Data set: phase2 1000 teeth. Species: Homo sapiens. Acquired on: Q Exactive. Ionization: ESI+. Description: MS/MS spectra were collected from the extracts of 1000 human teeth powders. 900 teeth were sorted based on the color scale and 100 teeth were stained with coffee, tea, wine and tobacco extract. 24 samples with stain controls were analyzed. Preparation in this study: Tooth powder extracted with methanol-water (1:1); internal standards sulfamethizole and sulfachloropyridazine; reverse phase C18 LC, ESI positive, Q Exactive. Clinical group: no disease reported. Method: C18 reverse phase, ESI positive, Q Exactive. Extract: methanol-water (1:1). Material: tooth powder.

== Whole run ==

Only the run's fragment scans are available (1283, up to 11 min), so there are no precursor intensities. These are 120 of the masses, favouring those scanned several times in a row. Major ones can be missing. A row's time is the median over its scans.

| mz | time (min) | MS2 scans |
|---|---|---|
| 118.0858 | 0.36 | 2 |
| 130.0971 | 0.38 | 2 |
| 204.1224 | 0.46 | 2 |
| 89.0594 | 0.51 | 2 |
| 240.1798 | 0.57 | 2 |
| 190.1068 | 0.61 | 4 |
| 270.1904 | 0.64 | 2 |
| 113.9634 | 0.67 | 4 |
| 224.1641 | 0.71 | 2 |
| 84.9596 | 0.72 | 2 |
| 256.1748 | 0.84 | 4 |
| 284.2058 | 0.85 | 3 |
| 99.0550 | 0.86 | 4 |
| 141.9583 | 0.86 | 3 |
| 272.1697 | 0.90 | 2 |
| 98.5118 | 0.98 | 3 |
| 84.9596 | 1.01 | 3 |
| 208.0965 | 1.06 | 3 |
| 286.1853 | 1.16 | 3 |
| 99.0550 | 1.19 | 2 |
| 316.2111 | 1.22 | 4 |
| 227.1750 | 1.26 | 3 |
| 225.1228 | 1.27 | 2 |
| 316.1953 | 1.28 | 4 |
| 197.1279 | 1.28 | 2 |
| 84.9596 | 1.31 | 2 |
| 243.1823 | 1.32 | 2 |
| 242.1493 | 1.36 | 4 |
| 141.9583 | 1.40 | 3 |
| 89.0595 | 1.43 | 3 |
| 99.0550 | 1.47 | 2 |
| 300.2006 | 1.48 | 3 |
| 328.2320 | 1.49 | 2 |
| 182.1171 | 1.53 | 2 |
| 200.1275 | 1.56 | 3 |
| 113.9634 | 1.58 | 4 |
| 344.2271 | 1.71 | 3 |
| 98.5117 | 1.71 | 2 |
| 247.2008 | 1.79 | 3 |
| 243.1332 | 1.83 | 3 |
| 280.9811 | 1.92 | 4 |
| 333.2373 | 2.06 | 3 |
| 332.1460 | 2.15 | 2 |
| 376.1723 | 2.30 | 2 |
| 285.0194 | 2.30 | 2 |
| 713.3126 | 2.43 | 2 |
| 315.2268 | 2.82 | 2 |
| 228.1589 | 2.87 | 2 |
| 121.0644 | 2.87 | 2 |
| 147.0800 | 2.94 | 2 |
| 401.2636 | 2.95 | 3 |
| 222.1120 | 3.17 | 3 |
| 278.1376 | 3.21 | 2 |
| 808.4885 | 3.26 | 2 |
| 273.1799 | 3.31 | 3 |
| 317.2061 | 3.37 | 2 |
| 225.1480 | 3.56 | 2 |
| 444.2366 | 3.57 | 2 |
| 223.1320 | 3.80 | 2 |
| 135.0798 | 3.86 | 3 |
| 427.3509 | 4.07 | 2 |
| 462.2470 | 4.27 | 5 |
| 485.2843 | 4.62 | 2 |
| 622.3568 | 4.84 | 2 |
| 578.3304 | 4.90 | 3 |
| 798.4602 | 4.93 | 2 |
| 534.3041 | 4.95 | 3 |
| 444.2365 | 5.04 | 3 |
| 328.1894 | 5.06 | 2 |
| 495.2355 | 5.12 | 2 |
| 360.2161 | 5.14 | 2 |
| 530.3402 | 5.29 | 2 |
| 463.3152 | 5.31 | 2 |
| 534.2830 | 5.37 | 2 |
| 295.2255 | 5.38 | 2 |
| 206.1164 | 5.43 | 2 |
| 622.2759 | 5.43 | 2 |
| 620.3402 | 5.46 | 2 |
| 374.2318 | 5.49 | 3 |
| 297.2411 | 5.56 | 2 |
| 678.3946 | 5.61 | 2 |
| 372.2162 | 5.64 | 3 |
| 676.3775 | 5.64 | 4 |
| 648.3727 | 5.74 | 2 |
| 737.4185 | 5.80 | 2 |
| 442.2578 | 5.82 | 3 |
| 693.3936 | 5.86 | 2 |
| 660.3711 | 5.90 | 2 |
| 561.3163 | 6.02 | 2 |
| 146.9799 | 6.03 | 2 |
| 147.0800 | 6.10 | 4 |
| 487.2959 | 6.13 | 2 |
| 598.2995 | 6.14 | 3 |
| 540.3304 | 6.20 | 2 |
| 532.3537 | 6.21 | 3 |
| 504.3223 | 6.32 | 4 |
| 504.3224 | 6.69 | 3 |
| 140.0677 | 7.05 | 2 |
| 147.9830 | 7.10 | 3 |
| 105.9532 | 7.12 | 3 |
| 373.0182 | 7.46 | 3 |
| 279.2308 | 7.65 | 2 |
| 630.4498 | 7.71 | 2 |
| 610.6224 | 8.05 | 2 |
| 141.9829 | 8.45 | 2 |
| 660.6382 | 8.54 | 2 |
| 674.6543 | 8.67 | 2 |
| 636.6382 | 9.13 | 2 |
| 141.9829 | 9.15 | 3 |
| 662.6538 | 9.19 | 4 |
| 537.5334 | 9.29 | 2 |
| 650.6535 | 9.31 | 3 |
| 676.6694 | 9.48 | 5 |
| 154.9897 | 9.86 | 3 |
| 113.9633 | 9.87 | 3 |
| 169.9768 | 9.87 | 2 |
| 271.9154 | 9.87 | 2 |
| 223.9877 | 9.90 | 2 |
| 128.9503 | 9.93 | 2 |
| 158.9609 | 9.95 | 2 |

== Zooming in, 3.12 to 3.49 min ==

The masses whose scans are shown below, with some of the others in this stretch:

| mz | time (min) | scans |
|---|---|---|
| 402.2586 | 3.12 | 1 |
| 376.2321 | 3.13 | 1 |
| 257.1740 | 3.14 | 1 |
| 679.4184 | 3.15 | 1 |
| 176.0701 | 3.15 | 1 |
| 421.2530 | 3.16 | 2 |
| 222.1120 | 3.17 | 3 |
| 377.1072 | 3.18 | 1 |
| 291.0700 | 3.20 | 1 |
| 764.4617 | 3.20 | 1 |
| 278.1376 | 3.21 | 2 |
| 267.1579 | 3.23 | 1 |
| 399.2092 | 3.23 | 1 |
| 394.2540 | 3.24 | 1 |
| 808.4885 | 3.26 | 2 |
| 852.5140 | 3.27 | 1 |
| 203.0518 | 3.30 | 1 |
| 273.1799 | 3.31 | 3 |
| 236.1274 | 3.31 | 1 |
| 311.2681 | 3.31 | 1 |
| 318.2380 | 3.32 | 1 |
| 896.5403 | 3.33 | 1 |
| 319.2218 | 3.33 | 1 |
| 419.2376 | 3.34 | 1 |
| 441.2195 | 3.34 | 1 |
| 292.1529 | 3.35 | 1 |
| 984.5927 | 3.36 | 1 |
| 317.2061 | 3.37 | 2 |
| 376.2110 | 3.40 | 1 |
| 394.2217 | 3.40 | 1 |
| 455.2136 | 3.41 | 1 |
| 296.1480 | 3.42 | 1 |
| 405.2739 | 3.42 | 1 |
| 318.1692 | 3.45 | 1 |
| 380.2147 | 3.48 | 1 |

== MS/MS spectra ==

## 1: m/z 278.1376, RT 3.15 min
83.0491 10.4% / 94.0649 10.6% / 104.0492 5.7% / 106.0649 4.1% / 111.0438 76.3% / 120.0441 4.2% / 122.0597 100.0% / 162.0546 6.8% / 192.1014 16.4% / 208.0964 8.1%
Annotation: Composition C15H20NO4+; not identified further. Estimated probability 1.00.
Peak assignments: 208.0964 = C11H14NO3+; 192.1014 = C11H14NO2+; 162.0546 = C9H8NO2+; 122.0597 = C7H8NO+; 120.0441 = C7H6NO+; 111.0438 = C6H7O2+; 106.0649 = C7H8N+; 104.0492 = C7H6N+; 94.0649 = C6H8N+; 83.0491 = C5H7O+

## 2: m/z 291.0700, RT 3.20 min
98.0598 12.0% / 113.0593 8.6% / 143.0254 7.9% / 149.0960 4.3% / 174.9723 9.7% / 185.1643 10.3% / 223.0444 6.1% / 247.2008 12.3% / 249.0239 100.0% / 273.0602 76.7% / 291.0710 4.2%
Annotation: Losses from the precursor: H2O to 273.0602, C3H6 to 249.0239. Small ions: 113.0593 C6H9O2+, 98.0598 C5H8NO+. No formula scored well. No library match.

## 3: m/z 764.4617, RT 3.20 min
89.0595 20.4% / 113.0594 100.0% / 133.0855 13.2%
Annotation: Tentatively C=C(C)C(=O)OCCOCCOCCOCCOCCOCCOCCOCCOCCOCCOCCOCCOCCOCCOCCO (C34H66O17, [M+NH4]+). Estimated probability 0.63.
Peak assignments: 133.0855 = C6H13O3+; 113.0594 = C6H9O2+; 89.0595 = C4H9O2+
Possible structures for C34H66O17 [M+NH4]+ (probability): 0.63 C=C(C)C(=O)OCCOCCOCCOCCOCCOCCOCCOCCOCCOCCOCCOCCOCCOCCOCCO; 0.37 not listed

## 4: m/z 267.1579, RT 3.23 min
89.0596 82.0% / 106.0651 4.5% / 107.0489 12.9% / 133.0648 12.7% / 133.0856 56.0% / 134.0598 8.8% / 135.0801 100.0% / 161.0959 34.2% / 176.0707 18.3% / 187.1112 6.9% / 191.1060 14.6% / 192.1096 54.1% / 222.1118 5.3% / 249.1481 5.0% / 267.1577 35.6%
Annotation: Composition C15H23O4+; not identified further. Estimated probability 1.00.
Peak assignments: 267.1577 = C15H23O4+ (precursor); 249.1481 = C15H21O3+; 191.1060 = C12H15O2+; 187.1112 = C13H15O+; 161.0959 = C11H13O+; 135.0801 = C9H11O+; 133.0648 = C9H9O+; 107.0489 = C7H7O+

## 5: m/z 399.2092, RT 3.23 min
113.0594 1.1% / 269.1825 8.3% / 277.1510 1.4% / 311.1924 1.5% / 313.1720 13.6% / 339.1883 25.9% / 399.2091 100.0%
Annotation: Likely formula C17H32N2O7 ([M+Na]+, ion C17H32N2NaO7+). Estimated probability 0.93.
Peak assignments: 399.2091 = C17H32N2NaO7+ (precursor); 339.1883 = C15H28N2NaO5+; 313.1720 = C13H26N2NaO5+; 311.1924 = C14H28N2NaO4+; 277.1510 = C13H22N2NaO3+; 269.1825 = C12H26N2NaO3+; 113.0594 = C6H9O2+

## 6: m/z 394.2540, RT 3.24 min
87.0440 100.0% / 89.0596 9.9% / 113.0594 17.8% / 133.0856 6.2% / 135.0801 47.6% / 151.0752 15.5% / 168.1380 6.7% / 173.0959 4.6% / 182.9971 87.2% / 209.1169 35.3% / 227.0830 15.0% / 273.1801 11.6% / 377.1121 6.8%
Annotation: Elutes with scan 5, and together they fit one molecule, C17H32N2O7, as [M+Na]+ there and [M+NH4]+ here. So this ion is probably C17H36N3O7+.
Peak assignments: 273.1801 = C13H25N2O4+; 209.1169 = C12H17O3+; 173.0959 = C12H13O+; 168.1380 = C10H18NO+; 151.0752 = C9H11O2+; 135.0801 = C9H11O+; 133.0856 = C6H13O3+; 113.0594 = C6H9O2+; 89.0596 = C4H9O2+; 87.0440 = C4H7O2+

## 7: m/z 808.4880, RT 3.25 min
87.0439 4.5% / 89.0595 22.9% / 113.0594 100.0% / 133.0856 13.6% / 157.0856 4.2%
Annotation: Tentatively C=C(C)C(=O)OCCOCCOCCOCCOCCOCCOCCOCCOCCOCCOCCOCCOCCOCCOCCOCCO (C36H70O18, [M+NH4]+). Estimated probability 0.66.
Peak assignments: 157.0856 = C8H13O3+; 133.0856 = C6H13O3+; 113.0594 = C6H9O2+; 89.0595 = C4H9O2+; 87.0439 = C4H7O2+
Possible structures for C36H70O18 [M+NH4]+ (probability): 0.66 C=C(C)C(=O)OCCOCCOCCOCCOCCOCCOCCOCCOCCOCCOCCOCCOCCOCCOCCOCCO; 0.34 not listed

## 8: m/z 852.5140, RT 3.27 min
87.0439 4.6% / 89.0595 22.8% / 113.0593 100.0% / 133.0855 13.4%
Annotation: Small ions: 133.0855 C6H13O3+, 113.0593 C6H9O2+, 89.0595 C4H9O2+. No formula scored well. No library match.

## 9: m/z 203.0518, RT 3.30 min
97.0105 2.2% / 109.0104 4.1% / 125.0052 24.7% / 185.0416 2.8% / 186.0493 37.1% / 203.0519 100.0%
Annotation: Neutral formula C12H10OS ([M+H]+); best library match Diphenylsulfoxide, SMILES O=S(c1ccccc1)c1ccccc1.
Peak assignments: 203.0519 = C12H11OS+ (precursor); 186.0493 = C12H10S+•; 185.0416 = C12H9S+; 125.0052 = C6H5OS+; 109.0104 = C6H5S+; 97.0105 = C5H5S+

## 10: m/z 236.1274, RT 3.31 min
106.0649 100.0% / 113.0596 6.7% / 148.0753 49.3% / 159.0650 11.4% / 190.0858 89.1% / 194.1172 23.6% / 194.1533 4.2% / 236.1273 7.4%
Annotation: [M+H]+ of C13H17NO3, probably ethyl 3-(4-acetamidophenyl)propanoate, CCOC(=O)CCc1ccc(NC(C)=O)cc1. Estimated probability 0.72.
Peak assignments: 236.1273 = C13H18NO3+ (precursor); 194.1172 = C11H16NO2+; 190.0858 = C11H12NO2+; 148.0753 = C9H10NO+; 113.0596 = C6H9O2+; 106.0649 = C7H8N+
Possible structures for C13H17NO3 [M+H]+ (probability): 0.72 ethyl 3-(4-acetamidophenyl)propanoate, CCOC(=O)CCc1ccc(NC(C)=O)cc1; 0.28 not listed

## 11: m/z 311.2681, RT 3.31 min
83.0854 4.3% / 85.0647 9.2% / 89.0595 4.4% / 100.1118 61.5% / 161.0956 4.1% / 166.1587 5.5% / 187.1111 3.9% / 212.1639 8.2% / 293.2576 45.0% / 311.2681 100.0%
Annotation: Composition C18H35N2O2+; not identified further. Estimated probability 1.00.
Peak assignments: 311.2681 = C18H35N2O2+ (precursor); 293.2576 = C18H33N2O+; 212.1639 = C12H22NO2+; 166.1587 = C11H20N+; 161.0956 = C11H13O+; 100.1118 = C6H14N+; 85.0647 = C5H9O+; 83.0854 = C6H11+

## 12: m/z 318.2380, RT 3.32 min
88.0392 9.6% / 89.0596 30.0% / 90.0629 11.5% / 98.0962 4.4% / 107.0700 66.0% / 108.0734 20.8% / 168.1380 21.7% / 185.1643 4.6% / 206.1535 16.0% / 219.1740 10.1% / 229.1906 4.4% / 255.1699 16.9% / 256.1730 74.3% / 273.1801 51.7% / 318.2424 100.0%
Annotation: Losses from the precursor: C2H7N to 273.1801. Small ions: 168.1380 C10H18NO+, 107.0700 C4H11O3+, 98.0962 C6H12N+, 89.0596 C4H9O2+, 88.0392 C3H6NO2+. No formula scored well. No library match.

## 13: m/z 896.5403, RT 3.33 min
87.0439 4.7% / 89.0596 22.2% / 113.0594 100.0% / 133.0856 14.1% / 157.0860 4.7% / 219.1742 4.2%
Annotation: Small ions: 133.0856 C6H13O3+, 113.0594 C6H9O2+, 89.0596 C4H9O2+. No formula scored well. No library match.

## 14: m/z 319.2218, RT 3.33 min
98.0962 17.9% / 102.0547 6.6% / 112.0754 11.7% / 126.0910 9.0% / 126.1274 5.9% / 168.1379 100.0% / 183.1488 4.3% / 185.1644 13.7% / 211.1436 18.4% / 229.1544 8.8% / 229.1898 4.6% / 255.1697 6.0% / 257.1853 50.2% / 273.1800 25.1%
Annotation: Likely formula C15H30N2O5 ([M+H]+, ion C15H31N2O5+). Estimated probability 0.95.
Peak assignments: 273.1800 = C13H25N2O4+; 257.1853 = C13H25N2O3+; 255.1697 = C13H23N2O3+; 229.1898 = C12H25N2O2+; 229.1544 = C11H21N2O3+; 185.1644 = C10H21N2O+; 183.1488 = C10H19N2O+; 168.1379 = C10H18NO+; 126.1274 = C8H16N+; 126.0910 = C7H12NO+; 112.0754 = C6H10NO+; 102.0547 = C4H8NO2+; 98.0962 = C6H12N+

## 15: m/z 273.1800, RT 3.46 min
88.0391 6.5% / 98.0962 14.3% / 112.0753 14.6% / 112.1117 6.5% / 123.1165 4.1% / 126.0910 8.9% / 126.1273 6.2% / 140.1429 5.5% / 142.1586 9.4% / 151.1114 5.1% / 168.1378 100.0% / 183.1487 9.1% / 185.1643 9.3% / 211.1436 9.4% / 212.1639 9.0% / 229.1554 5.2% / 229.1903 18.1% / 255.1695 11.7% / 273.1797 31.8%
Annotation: Composition C13H25N2O4+; not identified further. Estimated probability 1.00.
Peak assignments: 273.1797 = C13H25N2O4+ (precursor); 255.1695 = C13H23N2O3+; 229.1903 = C12H25N2O2+; 212.1639 = C12H22NO2+; 211.1436 = C11H19N2O2+; 185.1643 = C10H21N2O+; 183.1487 = C10H19N2O+; 168.1378 = C10H18NO+; 151.1114 = C10H15O+; 142.1586 = C9H20N+; 140.1429 = C9H18N+; 126.1273 = C8H16N+; 126.0910 = C7H12NO+; 123.1165 = C9H15+; 112.1117 = C7H14N+; 112.0753 = C6H10NO+; 98.0962 = C6H12N+; 88.0391 = C3H6NO2+

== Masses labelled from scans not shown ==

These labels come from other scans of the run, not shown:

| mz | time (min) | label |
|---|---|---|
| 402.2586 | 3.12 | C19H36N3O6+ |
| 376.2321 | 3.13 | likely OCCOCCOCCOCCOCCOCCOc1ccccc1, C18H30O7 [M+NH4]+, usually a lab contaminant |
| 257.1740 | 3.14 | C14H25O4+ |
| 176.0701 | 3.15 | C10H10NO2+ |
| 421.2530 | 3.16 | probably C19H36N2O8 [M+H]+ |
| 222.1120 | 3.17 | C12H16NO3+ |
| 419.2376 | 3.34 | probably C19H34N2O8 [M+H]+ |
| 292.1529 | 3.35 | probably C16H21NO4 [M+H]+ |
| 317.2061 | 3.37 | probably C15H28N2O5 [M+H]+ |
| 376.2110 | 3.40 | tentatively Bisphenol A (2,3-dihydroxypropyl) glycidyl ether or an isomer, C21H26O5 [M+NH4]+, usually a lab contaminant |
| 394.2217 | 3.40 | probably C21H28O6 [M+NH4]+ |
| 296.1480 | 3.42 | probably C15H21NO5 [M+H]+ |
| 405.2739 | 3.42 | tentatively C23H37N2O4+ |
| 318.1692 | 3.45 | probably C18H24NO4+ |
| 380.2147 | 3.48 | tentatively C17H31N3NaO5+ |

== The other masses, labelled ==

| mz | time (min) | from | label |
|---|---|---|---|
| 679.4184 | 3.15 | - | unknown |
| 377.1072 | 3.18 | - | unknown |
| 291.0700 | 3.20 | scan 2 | unknown |
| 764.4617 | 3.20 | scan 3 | tentatively C=C(C)C(=O)OCCOCCOCCOCCOCCOCCOCCOCCOCCOCCOCCOCCOCCOCCOCCO, C34H66O17 [M+NH4]+, usually a lab contaminant |
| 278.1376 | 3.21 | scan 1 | C15H20NO4+ |
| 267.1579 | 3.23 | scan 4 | C15H23O4+ |
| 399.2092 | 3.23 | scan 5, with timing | probably [M+Na]+ of the molecule that gives 394.2540 (C17H32N2O7) |
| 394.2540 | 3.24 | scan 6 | probably C17H32N2O7 [M+NH4]+ |
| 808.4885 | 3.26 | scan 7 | tentatively C=C(C)C(=O)OCCOCCOCCOCCOCCOCCOCCOCCOCCOCCOCCOCCOCCOCCOCCOCCO, C36H70O18 [M+NH4]+, usually a lab contaminant |
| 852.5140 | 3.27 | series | likely a PEG-type polymer or detergent, in a series with steps of C2H4O |
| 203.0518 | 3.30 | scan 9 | putatively Diphenylsulfoxide, C12H10OS [M+H]+, usually a lab contaminant |
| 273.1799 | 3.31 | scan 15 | C13H25N2O4+ |
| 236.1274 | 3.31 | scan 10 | likely ethyl 3-(4-acetamidophenyl)propanoate, C13H17NO3 [M+H]+ |
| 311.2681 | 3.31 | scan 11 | C18H35N2O2+ |
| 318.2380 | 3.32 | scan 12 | unknown |
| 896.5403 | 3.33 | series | likely a PEG-type polymer or detergent, in a series with steps of C2H4O |
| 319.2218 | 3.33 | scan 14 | probably C15H30N2O5 [M+H]+ |
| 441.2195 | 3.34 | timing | probably [M+Na]+ of the molecule that gives 419.2376 (C19H34N2O8) |
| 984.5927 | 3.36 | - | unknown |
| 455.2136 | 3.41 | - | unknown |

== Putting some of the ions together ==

- At 3.24 min, 2 masses probably come from one molecule, C17H32N2O7: 394.2540 [M+NH4]+ and 399.2092 [M+Na]+.
- At 3.34 min, 2 masses probably come from one molecule, C19H34N2O8: 419.2376 [M+H]+ and 441.2195 [M+Na]+.